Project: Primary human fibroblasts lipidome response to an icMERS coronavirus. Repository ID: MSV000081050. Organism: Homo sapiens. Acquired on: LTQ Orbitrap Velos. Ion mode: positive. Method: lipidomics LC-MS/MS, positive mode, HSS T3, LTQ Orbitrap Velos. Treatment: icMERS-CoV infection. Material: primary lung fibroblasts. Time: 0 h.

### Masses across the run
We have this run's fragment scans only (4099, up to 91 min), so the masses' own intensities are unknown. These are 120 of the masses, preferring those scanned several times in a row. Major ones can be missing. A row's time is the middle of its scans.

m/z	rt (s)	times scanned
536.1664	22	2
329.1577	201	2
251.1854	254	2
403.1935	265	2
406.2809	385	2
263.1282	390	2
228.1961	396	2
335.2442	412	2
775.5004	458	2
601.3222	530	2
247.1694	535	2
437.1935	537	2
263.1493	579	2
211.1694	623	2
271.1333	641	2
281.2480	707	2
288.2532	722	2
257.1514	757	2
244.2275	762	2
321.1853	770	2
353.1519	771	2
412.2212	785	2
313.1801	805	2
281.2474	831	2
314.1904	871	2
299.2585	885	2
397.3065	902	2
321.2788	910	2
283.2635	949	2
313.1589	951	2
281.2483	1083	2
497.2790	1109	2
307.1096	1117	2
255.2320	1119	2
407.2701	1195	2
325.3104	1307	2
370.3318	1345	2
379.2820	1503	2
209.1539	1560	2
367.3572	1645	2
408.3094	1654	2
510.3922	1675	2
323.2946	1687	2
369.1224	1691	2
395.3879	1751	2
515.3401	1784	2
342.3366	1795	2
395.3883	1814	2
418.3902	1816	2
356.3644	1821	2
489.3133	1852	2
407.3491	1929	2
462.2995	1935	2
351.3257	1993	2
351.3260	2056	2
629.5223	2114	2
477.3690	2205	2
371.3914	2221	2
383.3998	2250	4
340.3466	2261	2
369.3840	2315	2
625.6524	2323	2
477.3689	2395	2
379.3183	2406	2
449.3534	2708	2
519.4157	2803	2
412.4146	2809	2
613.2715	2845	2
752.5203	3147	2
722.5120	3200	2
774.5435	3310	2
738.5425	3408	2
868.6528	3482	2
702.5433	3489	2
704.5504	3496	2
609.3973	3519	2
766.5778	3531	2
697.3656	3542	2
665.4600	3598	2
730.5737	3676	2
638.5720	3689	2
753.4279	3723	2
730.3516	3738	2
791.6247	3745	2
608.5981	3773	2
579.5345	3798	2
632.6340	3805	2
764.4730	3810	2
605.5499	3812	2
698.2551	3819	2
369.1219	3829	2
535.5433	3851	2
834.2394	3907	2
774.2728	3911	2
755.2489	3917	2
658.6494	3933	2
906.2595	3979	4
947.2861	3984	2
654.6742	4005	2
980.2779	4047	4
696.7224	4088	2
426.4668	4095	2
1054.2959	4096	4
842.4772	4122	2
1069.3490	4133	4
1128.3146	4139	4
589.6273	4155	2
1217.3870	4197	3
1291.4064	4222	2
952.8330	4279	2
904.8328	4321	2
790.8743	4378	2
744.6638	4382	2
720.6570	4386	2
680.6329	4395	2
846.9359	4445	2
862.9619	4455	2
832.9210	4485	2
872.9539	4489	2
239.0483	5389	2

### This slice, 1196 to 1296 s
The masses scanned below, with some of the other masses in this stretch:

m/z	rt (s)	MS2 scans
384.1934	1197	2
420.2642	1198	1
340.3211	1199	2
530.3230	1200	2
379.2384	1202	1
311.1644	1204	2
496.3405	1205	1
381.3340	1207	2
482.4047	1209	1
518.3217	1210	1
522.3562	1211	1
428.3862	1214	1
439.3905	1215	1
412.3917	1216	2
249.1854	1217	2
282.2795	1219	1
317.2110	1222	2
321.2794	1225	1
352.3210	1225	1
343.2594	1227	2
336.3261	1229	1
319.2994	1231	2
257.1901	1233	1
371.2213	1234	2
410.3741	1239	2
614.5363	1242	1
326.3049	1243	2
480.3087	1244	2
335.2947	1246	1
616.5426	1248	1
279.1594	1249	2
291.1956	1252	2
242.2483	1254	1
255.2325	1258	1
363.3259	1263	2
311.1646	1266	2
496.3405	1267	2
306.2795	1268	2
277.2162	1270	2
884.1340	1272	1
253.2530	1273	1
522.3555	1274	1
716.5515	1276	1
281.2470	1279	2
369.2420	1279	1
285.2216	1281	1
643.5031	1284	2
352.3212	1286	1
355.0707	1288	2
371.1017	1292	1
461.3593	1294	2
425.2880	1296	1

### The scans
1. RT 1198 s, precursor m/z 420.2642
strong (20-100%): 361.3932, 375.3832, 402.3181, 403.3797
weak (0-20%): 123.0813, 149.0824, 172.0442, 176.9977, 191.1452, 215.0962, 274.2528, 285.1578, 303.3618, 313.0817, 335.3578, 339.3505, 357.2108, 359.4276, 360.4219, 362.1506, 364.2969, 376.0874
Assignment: The ion is C26H34N3O2+. Another ion of the same compound would help confirm this. Much of the strong signal is not assigned to this ion.

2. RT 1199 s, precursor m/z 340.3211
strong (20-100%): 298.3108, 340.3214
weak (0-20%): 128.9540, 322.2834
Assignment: The ion is C21H42NO2+. Estimated probability 1.00.
Peak formulas, by exact mass:
  340.3214 = C21H42NO2+ (precursor)
  298.3108 = C19H40NO+ (C2H2O lost)

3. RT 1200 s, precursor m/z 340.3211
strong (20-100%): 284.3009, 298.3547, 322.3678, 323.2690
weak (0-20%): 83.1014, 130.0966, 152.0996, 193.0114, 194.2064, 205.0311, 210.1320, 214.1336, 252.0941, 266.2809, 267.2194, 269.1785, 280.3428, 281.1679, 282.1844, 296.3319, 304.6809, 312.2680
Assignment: Tentative composition C21H42NO2+. Much of the strong signal is not assigned to this ion.

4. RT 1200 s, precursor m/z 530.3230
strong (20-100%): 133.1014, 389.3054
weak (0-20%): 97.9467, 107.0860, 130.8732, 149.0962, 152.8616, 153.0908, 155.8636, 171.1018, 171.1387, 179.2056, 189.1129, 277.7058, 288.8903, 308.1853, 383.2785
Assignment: Fragments are those of a lysophosphatidylethanolamine. Mass fits LPE 22:4, C27H48NO7P, as [M+H]+.
Peak formulas, by exact mass:
  389.3054 = C25H41O3+
  189.1129 = C9H17O4+
  171.1018 = C9H15O3+
  153.0908 = C9H13O2+
  149.0962 = C10H13O+
  133.1014 = C10H13+

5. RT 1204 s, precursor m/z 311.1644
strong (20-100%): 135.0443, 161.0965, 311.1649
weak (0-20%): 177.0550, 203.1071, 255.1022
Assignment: Avobenzone, C20H22O3, [M+H]+, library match (level 2). SMILES c1(C(=O)CC(=O)c2ccc(C(C)(C)C)cc2)ccc(OC)cc1 No standard was run, so an isomer is possible. (Phenylpropanoids and polyketides > Linear 1,3-diarylpropanoids).
Peak formulas, by exact mass:
  311.1649 = C20H23O3+ (precursor)
  255.1022 = C16H15O3+ (C4H8 lost)
  203.1071 = C13H15O2+
  177.0550 = C10H9O3+
  161.0965 = C11H13O+
  135.0443 = C8H7O2+ methylenedioxybenzyl or methoxybenzoyl

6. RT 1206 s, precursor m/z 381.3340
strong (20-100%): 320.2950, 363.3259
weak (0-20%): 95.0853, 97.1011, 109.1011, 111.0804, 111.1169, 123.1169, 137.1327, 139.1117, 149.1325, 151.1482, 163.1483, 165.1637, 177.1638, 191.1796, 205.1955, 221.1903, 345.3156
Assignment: C24H45O3+; most likely C24H44O3 as [M+H]+. No structure assigned.

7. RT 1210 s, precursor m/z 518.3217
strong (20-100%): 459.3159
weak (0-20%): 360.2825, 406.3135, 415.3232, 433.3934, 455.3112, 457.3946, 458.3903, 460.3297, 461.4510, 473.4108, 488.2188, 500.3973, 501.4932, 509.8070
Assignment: Tentative composition C24H50NNaO7P+.

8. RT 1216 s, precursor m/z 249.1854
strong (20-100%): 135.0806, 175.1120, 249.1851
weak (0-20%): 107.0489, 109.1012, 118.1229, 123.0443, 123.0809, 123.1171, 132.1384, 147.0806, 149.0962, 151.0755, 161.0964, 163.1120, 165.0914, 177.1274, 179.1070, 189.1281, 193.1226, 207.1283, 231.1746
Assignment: C16H25O2+; most likely C16H24O2 as [M+H]+. No structure assigned. Estimated probability 0.95.
Peak formulas, by exact mass:
  249.1851 = C16H25O2+ (precursor)
  231.1746 = C16H23O+ (H2O lost)
  193.1226 = C12H17O2+ (C4H8 lost)
  189.1281 = C13H17O+ (C3H8O lost)
  179.1070 = C11H15O2+ (C5H10 lost)
  177.1274 = C12H17O+ (C4H8O lost)
  175.1120 = C12H15O+ (C4H10O lost)
  165.0914 = C10H13O2+ (C6H12 lost)
  163.1120 = C11H15O+ (C5H10O lost)
  161.0964 = C11H13O+ (C5H12O lost)
  151.0755 = C9H11O2+ (C7H14 lost)
  149.0962 = C10H13O+
  147.0806 = C10H11O+
  135.0806 = C9H11O+
  123.1171 = C9H15+
  123.0809 = C8H11O+
  123.0443 = C7H7O2+
  109.1012 = C8H13+
  107.0489 = C7H7O+

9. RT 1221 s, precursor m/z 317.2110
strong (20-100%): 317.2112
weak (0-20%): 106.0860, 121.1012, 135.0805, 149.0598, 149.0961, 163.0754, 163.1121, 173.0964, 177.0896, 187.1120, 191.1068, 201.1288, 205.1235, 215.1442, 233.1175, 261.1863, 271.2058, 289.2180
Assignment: The ion is C20H29O3+. Estimated probability 0.99.
Peak formulas, by exact mass:
  317.2112 = C20H29O3+ (precursor)
  271.2058 = C19H27O+ (CH2O2 lost)
  261.1863 = C17H25O2+ (C3H4O lost)
  233.1175 = C14H17O3+ (C6H12 lost)
  215.1442 = C15H19O+
  191.1068 = C12H15O2+
  187.1120 = C13H15O+
  173.0964 = C12H13O+
  163.1121 = C11H15O+
  163.0754 = C10H11O2+
  149.0961 = C10H13O+
  149.0598 = C9H9O2+
  135.0805 = C9H11O+
  121.1012 = C9H13+

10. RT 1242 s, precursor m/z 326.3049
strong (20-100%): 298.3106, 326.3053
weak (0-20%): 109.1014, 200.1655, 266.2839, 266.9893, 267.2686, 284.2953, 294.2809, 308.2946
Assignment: The ion is C20H40NO2+. Estimated probability 1.00.
Peak formulas, by exact mass:
  326.3053 = C20H40NO2+ (precursor)
  308.2946 = C20H38NO+ (H2O lost)
  298.3106 = C19H40NO+ (CO lost)
  284.2953 = C18H38NO+ (C2H2O lost)
  267.2686 = C18H35O+ (C2H5NO lost)

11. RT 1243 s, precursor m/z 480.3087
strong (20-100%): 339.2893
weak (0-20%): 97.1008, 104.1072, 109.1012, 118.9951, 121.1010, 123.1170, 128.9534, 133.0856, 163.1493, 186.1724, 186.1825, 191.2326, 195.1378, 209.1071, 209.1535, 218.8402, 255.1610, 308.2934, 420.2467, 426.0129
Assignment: lysophosphatidylethanolamine; LPE 18:1; C23H46NO7P; [M+H]+.
Peak formulas, by exact mass:
  339.2893 = C21H39O3+
  308.2934 = C20H38NO+
  209.1535 = C13H21O2+
  195.1378 = C12H19O2+
  133.0856 = C6H13O3+
  123.1170 = C9H15+
  121.1010 = C9H13+
  109.1012 = C8H13+
  97.1008 = C7H13+

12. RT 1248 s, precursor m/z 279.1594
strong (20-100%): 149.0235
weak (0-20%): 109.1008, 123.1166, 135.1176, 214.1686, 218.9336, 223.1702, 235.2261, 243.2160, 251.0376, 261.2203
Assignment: C16H23O4+; most likely C16H22O4 as [M+H]+. No structure assigned. Estimated probability 0.98. Likely class: Benzene and substituted derivatives.
Candidates for C16H22O4 [M+H]+, with the chance of each:
  0.35 Dibutyl phthalate, CCCCOC(=O)c1ccccc1C(=O)OCCCC
  0.65 other
Peak formulas, by exact mass:
  223.1702 = C14H23O2+ (C2O2 lost)
  149.0235 = C8H5O3+
  135.1176 = C10H15+
  123.1166 = C9H15+
  109.1008 = C8H13+

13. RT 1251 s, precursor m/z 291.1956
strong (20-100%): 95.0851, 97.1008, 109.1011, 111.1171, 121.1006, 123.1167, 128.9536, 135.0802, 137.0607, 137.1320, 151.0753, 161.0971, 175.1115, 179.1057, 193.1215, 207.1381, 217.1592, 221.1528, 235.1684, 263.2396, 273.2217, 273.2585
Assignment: The ion is C18H27O3+. Estimated probability 0.97.
Peak formulas, by exact mass:
  235.1684 = C15H23O2+ (C3H4O lost)
  221.1528 = C14H21O2+ (C4H6O lost)
  217.1592 = C15H21O+ (C3H6O2 lost)
  207.1381 = C13H19O2+ (C5H8O lost)
  193.1215 = C12H17O2+ (C6H10O lost)
  175.1115 = C12H15O+
  161.0971 = C11H13O+
  151.0753 = C9H11O2+
  137.1320 = C10H17+
  137.0607 = C8H9O2+
  135.0802 = C9H11O+
  123.1167 = C9H15+
  121.1006 = C9H13+
  111.1171 = C8H15+
  109.1011 = C8H13+
  97.1008 = C7H13+
  95.0851 = C7H11+

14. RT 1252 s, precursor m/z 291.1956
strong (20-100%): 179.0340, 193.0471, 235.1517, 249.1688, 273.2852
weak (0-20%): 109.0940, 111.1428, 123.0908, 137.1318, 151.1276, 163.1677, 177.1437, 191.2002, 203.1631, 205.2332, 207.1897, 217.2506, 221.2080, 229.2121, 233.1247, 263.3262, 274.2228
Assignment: The ion is C18H27O3+. This scan alone may not settle the call. Much of the strong signal is not assigned to this ion.

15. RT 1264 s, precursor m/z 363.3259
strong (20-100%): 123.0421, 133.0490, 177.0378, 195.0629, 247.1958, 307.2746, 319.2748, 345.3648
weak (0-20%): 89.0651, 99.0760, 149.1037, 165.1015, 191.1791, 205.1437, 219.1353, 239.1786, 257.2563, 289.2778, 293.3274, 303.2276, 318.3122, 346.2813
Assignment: Tentative composition C24H43O2+. This scan alone may not settle the call. Much of the strong signal is not assigned to this ion.

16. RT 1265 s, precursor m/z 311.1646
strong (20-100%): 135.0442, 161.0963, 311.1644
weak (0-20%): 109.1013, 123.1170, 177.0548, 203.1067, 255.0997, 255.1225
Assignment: [M+H]+, C20H22O3, COc1ccc(C(=O)CC(=O)c2ccc(C(C)(C)C)cc2)cc1, Avobenzone [level 2].
Peak formulas, by exact mass:
  311.1644 = C20H23O3+ (precursor)
  203.1067 = C13H15O2+
  177.0548 = C10H9O3+
  161.0963 = C11H13O+
  135.0442 = C8H7O2+ methylenedioxybenzyl or methoxybenzoyl
  123.1170 = C9H15+
  109.1013 = C8H13+

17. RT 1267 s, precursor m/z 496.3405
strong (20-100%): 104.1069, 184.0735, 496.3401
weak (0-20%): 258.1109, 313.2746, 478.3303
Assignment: [M+H]+ of LPC 16:0, C24H50NO7P (rule-based lipid annotation). The spectrum gives chain length, not branching or attachment site.
Peak formulas, by exact mass:
  496.3401 = C24H51NO7P+ (precursor)
  478.3303 = C24H49NO6P+ (H2O lost)
  313.2746 = C19H37O3+
  184.0735 = C5H15NO4P+
  104.1069 = C5H14NO+

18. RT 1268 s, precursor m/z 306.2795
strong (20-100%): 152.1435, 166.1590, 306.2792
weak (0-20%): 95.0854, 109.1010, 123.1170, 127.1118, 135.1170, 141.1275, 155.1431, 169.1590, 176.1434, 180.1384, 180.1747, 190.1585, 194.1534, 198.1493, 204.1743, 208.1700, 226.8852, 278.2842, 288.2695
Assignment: The ion is C20H36NO+. Estimated probability 0.98.
Peak formulas, by exact mass:
  306.2792 = C20H36NO+ (precursor)
  288.2695 = C20H34N+ (H2O lost)
  278.2842 = C19H36N+ (CO lost)
  208.1700 = C13H22NO+ (C7H14 lost)
  204.1743 = C14H22N+
  194.1534 = C12H20NO+
  190.1585 = C13H20N+
  180.1747 = C12H22N+
  180.1384 = C11H18NO+
  176.1434 = C12H18N+
  169.1590 = C11H21O+
  166.1590 = C11H20N+
  155.1431 = C10H19O+
  152.1435 = C10H18N+
  141.1275 = C9H17O+
  135.1170 = C10H15+
  127.1118 = C8H15O+
  123.1170 = C9H15+
  109.1010 = C8H13+
  95.0854 = C7H11+

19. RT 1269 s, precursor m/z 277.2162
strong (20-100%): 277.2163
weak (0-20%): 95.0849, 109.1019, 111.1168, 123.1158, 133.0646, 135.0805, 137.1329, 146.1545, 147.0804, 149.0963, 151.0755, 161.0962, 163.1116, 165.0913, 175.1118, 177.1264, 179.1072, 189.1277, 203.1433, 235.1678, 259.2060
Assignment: The ion is C18H29O2+. Estimated probability 1.00.
Peak formulas, by exact mass:
  277.2163 = C18H29O2+ (precursor)
  259.2060 = C18H27O+ (H2O lost)
  203.1433 = C14H19O+ (C4H10O lost)
  189.1277 = C13H17O+ (C5H12O lost)
  179.1072 = C11H15O2+ (C7H14 lost)
  175.1118 = C12H15O+
  165.0913 = C10H13O2+
  163.1116 = C11H15O+
  161.0962 = C11H13O+
  151.0755 = C9H11O2+
  149.0963 = C10H13O+
  147.0804 = C10H11O+
  137.1329 = C10H17+
  135.0805 = C9H11O+
  133.0646 = C9H9O+
  111.1168 = C8H15+
  109.1019 = C8H13+
  95.0849 = C7H11+

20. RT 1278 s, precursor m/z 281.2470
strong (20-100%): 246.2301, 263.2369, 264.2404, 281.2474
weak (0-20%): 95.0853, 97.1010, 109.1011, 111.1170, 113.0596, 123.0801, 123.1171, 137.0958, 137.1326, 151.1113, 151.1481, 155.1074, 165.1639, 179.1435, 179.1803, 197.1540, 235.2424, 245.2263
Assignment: The ion is C18H33O2+. Estimated probability 1.00.
Peak formulas, by exact mass:
  281.2474 = C18H33O2+ (precursor)
  263.2369 = C18H31O+ (H2O lost)
  245.2263 = C18H29+ (2 H2O lost)
  235.2424 = C17H31+ (CH2O2 lost)
  197.1540 = C12H21O2+ (C6H12 lost)
  179.1803 = C13H23+
  179.1435 = C12H19O+
  165.1639 = C12H21+
  155.1074 = C9H15O2+
  151.1481 = C11H19+
  151.1113 = C10H15O+
  137.1326 = C10H17+
  137.0958 = C9H13O+
  123.1171 = C9H15+
  123.0801 = C8H11O+
  113.0596 = C6H9O2+
  111.1170 = C8H15+
  109.1011 = C8H13+
  97.1010 = C7H13+
  95.0853 = C7H11+

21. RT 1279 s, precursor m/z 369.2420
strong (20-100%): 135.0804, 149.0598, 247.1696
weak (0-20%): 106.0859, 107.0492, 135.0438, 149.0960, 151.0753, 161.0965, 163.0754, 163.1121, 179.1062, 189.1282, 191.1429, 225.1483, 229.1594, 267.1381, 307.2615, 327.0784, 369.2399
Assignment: C24H33O3+; most likely C24H32O3 as [M+H]+. No structure assigned. Estimated probability 0.89.
Peak formulas, by exact mass:
  369.2399 = C24H33O3+ (precursor)
  267.1381 = C18H19O2+
  247.1696 = C16H23O2+
  229.1594 = C16H21O+
  191.1429 = C13H19O+
  189.1282 = C13H17O+
  179.1062 = C11H15O2+
  163.1121 = C11H15O+
  163.0754 = C10H11O2+
  151.0753 = C9H11O2+
  149.0960 = C10H13O+
  149.0598 = C9H9O2+
  135.0804 = C9H11O+
  107.0492 = C7H7O+

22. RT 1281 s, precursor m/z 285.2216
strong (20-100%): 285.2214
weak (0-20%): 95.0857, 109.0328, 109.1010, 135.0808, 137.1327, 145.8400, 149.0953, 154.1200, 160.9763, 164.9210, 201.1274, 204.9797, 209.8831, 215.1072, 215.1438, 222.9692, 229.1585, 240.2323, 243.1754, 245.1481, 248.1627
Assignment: The ion is C20H29O+. Estimated probability 0.93.
Candidates for C20H28O [M+H]+, with the chance of each:
  0.07 O-ethylbakuchiol, C=CC(C)(C=Cc1ccc(OCC)cc1)CCC=C(C)C
  0.05 Trichocitrin, C=C(C)C1CCC2(C)CC3c4c(coc4CC3C)CCC12
  0.88 other
Peak formulas, by exact mass:
  285.2214 = C20H29O+ (precursor)
  243.1754 = C17H23O+ (C3H6 lost)
  229.1585 = C16H21O+ (C4H8 lost)
  215.1438 = C15H19O+ (C5H10 lost)
  201.1274 = C14H17O+ (C6H12 lost)
  149.0953 = C10H13O+
  137.1327 = C10H17+
  135.0808 = C9H11O+
  109.1010 = C8H13+
  95.0857 = C7H11+

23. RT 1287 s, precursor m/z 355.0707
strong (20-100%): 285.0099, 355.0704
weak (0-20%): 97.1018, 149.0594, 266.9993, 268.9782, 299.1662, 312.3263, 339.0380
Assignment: Likely siloxane background ion. Estimated probability 0.95.

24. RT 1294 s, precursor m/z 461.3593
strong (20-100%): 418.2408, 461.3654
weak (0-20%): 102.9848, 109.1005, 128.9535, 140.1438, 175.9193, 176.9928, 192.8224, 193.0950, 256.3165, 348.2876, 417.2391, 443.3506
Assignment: Small ions: 140.1438 C9H18N+, 109.1005 C8H13+.

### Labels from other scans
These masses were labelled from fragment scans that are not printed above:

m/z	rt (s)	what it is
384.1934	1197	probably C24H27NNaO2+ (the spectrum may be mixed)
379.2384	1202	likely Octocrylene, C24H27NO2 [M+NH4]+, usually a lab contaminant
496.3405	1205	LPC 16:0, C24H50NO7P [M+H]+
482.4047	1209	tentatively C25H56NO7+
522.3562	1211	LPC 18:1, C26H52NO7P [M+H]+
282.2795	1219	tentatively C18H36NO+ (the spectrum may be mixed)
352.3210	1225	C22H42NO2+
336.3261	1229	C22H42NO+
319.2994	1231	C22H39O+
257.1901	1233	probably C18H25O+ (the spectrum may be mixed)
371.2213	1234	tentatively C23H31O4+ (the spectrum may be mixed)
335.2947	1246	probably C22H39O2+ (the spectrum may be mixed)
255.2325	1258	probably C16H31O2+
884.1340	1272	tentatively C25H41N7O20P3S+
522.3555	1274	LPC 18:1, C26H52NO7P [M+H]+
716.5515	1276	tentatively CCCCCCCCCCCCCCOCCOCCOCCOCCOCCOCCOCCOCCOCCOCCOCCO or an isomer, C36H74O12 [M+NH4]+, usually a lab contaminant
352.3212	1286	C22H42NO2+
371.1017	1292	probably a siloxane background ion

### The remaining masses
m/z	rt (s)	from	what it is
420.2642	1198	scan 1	probably C26H34N3O2+ (the spectrum may be mixed)
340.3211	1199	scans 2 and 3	C21H42NO2+
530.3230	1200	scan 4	LPE 22:4, C27H48NO7P [M+H]+
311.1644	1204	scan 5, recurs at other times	putatively Avobenzone, C20H22O3 [M+H]+ (perhaps background, or a peak's tail)
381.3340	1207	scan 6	probably C24H44O3 [M+H]+
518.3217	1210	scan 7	tentatively C24H50NNaO7P+
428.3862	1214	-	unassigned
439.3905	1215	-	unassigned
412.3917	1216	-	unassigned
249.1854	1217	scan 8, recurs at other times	probably C16H24O2 [M+H]+ (perhaps background, or a peak's tail)
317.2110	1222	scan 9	C20H29O3+
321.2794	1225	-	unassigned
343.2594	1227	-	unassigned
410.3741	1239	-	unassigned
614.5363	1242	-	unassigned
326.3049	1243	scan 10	C20H40NO2+
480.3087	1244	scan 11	LPE 18:1, C23H46NO7P [M+H]+
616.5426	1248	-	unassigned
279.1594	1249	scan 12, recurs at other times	probably C16H22O4 [M+H]+ (perhaps background, or a peak's tail)
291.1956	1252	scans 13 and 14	C18H27O3+
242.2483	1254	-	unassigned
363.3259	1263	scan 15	tentatively C24H43O2+ (the spectrum may be mixed)
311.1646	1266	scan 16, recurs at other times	putatively Avobenzone, C20H22O3 [M+H]+ (perhaps background, or a peak's tail)
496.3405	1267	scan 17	LPC 16:0, C24H50NO7P [M+H]+
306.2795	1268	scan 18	C20H36NO+
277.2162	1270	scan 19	C18H29O2+
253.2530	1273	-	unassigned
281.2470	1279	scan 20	C18H33O2+
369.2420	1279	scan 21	probably C24H32O3 [M+H]+
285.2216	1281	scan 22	C20H29O+
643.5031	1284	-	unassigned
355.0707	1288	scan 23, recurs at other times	probably a siloxane background ion (perhaps background, or a peak's tail)
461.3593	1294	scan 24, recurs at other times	unassigned (perhaps background, or a peak's tail)
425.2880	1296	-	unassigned